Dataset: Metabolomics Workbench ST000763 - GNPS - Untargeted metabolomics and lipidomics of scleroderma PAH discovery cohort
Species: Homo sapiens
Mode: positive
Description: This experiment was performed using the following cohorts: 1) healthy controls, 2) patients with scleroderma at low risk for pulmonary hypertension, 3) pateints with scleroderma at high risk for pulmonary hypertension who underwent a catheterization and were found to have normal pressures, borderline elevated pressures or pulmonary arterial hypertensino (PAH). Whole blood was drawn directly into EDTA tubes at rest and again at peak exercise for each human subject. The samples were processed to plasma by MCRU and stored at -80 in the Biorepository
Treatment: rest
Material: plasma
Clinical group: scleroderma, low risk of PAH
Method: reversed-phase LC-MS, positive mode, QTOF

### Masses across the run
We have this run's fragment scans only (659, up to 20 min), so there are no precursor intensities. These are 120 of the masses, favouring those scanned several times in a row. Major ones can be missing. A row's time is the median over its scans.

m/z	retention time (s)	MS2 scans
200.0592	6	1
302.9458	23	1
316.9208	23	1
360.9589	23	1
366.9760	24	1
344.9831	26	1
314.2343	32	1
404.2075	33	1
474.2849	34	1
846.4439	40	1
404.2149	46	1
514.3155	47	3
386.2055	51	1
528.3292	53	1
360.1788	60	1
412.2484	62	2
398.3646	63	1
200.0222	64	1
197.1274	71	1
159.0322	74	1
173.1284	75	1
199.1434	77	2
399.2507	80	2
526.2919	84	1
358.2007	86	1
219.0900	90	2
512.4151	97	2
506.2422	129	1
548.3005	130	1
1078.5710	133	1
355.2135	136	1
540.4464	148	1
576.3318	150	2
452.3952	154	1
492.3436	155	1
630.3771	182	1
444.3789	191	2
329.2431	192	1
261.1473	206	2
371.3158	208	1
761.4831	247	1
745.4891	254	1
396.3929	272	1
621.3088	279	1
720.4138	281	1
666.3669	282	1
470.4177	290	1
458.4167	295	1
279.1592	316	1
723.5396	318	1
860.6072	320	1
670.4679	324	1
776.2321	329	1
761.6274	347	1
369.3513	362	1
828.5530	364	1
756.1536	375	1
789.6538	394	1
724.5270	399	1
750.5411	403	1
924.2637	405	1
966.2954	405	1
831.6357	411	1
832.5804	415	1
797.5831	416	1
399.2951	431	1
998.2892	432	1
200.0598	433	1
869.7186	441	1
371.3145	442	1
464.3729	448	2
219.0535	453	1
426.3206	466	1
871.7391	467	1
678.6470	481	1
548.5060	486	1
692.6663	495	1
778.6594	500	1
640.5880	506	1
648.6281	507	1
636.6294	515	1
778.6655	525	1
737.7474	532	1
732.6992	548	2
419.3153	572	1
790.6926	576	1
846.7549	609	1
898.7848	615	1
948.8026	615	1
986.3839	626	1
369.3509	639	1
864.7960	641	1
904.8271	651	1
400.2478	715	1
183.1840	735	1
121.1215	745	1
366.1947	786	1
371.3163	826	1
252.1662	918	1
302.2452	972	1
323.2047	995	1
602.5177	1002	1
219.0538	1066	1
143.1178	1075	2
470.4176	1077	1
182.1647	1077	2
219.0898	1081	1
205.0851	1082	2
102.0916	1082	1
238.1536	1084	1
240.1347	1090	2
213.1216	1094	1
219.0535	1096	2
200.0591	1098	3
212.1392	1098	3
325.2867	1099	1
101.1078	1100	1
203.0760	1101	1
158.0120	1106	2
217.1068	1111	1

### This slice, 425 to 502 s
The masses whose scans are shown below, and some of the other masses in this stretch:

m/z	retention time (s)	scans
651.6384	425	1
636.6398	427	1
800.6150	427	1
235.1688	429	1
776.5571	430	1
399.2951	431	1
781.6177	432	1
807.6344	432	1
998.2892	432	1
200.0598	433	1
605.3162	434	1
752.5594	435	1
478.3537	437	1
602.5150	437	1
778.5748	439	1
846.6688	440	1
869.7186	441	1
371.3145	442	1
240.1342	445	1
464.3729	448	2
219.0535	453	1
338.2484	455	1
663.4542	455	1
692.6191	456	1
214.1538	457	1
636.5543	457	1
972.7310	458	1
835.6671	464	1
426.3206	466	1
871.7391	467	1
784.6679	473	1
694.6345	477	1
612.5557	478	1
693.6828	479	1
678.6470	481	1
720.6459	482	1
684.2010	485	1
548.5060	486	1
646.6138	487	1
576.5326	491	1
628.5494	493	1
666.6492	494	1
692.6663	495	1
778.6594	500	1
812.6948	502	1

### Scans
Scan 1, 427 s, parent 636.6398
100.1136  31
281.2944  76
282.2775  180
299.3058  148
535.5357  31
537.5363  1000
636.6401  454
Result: Candidate ion formulas, none certain: C45H82N+ 0.18. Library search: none.

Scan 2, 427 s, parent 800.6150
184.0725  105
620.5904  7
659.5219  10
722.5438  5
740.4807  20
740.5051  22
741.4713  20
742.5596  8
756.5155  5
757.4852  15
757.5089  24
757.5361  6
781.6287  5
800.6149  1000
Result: Tentative composition C45H87NO8P+.
Peaks:
- 184.0725 = C5H15NO4P+
- 722.5438 = C42H77NO6P+
- 800.6149 = precursor

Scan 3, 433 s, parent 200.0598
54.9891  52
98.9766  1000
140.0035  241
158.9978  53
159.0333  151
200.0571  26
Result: Likely calcium adduct ion: CaC7H14NO3+.

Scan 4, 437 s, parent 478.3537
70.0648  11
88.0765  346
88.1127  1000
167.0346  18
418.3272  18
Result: Tentative composition C28H48NO5+.
Peaks:
- 88.0765 = C4H10NO+
- 88.1127 = C5H14N+

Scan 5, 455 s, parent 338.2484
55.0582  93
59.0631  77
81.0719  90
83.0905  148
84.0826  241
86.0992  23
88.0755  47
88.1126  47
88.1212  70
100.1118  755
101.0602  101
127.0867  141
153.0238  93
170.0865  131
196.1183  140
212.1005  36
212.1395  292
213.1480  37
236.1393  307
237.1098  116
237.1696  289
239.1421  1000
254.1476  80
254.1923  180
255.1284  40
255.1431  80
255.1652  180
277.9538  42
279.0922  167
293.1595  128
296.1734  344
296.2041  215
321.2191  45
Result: Fragments with one fitting formula: 101.0602 C5H9O2+, 100.1118 C6H14N+. No formula scored well. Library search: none.

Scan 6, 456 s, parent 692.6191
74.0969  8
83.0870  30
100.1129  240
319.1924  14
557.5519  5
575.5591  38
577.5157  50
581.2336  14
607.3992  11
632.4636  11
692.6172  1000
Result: C43H82NO5+; most likely C43H81NO5 as [M+H]+. No structure assigned. A better scan would help confirm this.
Peaks:
- 100.1129 = C6H14N+
- 575.5591 = C42H71+
- 577.5157 = C37H69O4+
- 692.6172 = precursor

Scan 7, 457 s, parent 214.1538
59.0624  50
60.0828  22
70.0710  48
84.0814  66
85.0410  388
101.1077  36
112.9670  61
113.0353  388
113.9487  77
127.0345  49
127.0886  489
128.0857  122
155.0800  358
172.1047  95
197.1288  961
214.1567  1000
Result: Tentative composition C10H20N3O2+. A better scan would help confirm this.

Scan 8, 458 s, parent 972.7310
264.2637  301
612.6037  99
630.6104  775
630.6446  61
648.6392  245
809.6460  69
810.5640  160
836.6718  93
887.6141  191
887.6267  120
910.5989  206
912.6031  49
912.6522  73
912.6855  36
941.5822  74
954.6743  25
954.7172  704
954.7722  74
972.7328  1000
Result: The ion is C54H102NO13+. A better scan would help confirm this.

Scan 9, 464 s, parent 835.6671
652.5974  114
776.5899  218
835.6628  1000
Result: [M+Na]+ of SM 42:2;O2, C47H93N2O6P.
Peaks:
- 776.5899 = C44H84NNaO6P+
- 835.6628 = precursor

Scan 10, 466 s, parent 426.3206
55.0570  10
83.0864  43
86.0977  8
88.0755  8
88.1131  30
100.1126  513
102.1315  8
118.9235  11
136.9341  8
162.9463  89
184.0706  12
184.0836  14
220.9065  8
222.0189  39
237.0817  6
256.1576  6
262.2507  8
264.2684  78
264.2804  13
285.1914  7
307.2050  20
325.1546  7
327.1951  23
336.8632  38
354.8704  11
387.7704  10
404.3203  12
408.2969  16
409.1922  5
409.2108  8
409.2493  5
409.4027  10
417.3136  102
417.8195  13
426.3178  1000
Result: Precursor loses C6H10O5 to 264.2684. Candidate ion formulas, none certain: C24H44NO5+ 0.54. Assuming C24H44NO5+: peaks explained: 264.2684 C18H34N+, 83.0864 C6H11+. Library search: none.

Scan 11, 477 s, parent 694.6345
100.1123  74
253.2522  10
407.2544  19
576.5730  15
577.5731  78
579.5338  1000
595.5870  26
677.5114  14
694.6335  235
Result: Tentative composition C43H84NO5+.
Peaks:
- 100.1123 = C6H14N+
- 577.5731 = C42H73+
- 579.5338 = C37H71O4+
- 694.6335 = precursor

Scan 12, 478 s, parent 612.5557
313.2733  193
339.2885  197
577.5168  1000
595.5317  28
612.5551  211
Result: C37H74NO5+; most likely C37H70O5 as [M+NH4]+. No structure assigned.
Peaks:
- 313.2733 = C19H37O3+
- 339.2885 = C21H39O3+
- 577.5168 = C37H69O4+
- 612.5551 = precursor

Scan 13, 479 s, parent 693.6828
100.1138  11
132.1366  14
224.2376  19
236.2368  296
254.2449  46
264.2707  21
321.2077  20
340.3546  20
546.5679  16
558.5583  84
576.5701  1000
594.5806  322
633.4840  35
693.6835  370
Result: Candidate ion formulas, none certain: C44H89N2O3+ 0.22. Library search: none.

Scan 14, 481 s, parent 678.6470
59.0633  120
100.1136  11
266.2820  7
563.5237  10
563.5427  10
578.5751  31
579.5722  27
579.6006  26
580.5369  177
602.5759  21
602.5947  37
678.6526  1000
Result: Likely inorganic or metal-containing ion. A better scan would help confirm this.

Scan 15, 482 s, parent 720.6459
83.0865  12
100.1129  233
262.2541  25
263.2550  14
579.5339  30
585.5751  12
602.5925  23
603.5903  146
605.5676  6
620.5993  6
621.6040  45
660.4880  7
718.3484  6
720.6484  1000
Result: C45H86NO5+; most likely C45H85NO5 as [M+H]+. No structure assigned.
Structure candidates for C45H85NO5 [M+H]+, most likely first:
- CCCCCCCCC=CCCCCCCCC(=O)OCC(COCCN(CC)CC)OC(=O)CCCCCCCC=CCCCCCCCC 0.25
- none of these 0.75
Peaks:
- 83.0865 = C6H11+
- 100.1129 = C6H14N+
- 262.2541 = C18H32N+
- 579.5339 = C37H71O4+
- 603.5903 = C44H75+
- 720.6484 = precursor

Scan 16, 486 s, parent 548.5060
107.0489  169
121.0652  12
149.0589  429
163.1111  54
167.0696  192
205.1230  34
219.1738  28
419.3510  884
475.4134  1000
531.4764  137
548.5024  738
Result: Likely Irganox 1076, CCCCCCCCCCCCCCCCCCOC(=O)CCc1cc(C(C)(C)C)c(O)c(C(C)(C)C)c1 or a close isomer (C35H62O3, [M+NH4]+). Likely class: Fatty Acyls.
Structure candidates for C35H62O3 [M+NH4]+, most likely first:
- Irganox 1076, CCCCCCCCCCCCCCCCCCOC(=O)CCc1cc(C(C)(C)C)c(O)c(C(C)(C)C)c1 0.41
- none of these 0.59
Peaks:
- 107.0489 = C7H7O+
- 149.0589 = C9H9O2+
- 163.1111 = C11H15O+
- 167.0696 = C9H11O3+
- 419.3510 = C27H47O3+
- 475.4134 = C31H55O3+
- 531.4764 = C35H63O3+
- 548.5024 = precursor

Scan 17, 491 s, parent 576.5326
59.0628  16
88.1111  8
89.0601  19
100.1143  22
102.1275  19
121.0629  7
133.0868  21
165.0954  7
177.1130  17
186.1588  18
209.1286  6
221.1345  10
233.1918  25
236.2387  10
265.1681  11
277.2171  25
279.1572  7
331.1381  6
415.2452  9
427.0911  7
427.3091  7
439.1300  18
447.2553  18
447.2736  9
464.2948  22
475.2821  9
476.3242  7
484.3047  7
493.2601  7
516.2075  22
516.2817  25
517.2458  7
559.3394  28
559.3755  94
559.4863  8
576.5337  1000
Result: Fragments with one fitting formula: 102.1275 C6H16N+, 89.0601 C4H9O2+, 88.1111 C5H14N+. Commonly read as 89.0601 (polyethylene glycol unit), though other structures fit. No formula scored well. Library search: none.

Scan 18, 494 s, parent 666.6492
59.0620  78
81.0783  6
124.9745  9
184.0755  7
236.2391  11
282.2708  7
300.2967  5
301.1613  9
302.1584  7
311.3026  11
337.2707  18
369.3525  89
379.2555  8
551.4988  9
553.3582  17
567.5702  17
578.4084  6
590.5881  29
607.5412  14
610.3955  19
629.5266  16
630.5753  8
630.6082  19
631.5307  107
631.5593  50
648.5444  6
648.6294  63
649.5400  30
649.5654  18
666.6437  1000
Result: Likely inorganic or metal-containing ion. A better scan would help confirm this.

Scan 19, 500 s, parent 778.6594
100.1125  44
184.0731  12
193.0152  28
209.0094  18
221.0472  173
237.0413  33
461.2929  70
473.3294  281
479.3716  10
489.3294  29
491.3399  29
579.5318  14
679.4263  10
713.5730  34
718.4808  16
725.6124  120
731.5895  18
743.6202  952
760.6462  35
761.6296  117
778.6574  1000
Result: Precursor loses NH3 to 761.6296, H2O + NH3 to 743.6202. No formula scored well. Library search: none.

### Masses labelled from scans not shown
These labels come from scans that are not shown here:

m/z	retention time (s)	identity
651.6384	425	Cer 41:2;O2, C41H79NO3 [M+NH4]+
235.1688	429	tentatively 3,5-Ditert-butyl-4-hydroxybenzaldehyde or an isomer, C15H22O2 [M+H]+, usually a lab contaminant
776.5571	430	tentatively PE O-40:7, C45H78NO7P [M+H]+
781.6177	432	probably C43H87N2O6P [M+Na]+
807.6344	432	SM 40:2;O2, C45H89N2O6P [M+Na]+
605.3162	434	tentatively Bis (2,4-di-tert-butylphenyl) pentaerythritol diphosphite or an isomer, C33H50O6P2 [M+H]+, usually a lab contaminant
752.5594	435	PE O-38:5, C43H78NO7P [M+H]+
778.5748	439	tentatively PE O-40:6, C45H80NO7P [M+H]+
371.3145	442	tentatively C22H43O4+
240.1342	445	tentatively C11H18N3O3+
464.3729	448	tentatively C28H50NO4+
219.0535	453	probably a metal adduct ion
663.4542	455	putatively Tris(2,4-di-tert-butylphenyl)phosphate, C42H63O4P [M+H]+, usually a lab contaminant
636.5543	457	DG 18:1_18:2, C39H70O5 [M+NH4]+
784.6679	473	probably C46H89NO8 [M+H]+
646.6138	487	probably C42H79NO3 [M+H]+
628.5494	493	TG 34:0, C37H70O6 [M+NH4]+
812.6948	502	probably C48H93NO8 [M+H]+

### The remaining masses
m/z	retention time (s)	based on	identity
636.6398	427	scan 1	unknown
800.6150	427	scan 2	tentatively C45H87NO8P+
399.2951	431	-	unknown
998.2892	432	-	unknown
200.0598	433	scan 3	probably a calcium adduct ion
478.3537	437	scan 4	tentatively C28H48NO5+
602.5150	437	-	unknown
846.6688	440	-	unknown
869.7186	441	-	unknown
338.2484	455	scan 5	unknown
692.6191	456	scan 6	probably C43H81NO5 [M+H]+
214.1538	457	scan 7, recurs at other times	tentatively C10H20N3O2+ (perhaps background, or a peak's tail)
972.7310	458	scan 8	probably C54H102NO13+
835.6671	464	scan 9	SM 42:2;O2, C47H93N2O6P [M+Na]+
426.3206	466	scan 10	unknown
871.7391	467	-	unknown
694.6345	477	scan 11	tentatively C43H84NO5+
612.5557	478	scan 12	probably C37H70O5 [M+NH4]+
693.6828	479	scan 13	unknown
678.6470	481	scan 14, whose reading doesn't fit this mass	unknown
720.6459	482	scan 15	probably C45H85NO5 [M+H]+
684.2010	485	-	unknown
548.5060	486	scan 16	likely Irganox 1076 or an isomer, C35H62O3 [M+NH4]+, usually a lab contaminant
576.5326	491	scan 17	unknown
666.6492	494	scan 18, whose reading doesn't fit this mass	unknown
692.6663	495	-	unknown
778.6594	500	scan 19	unknown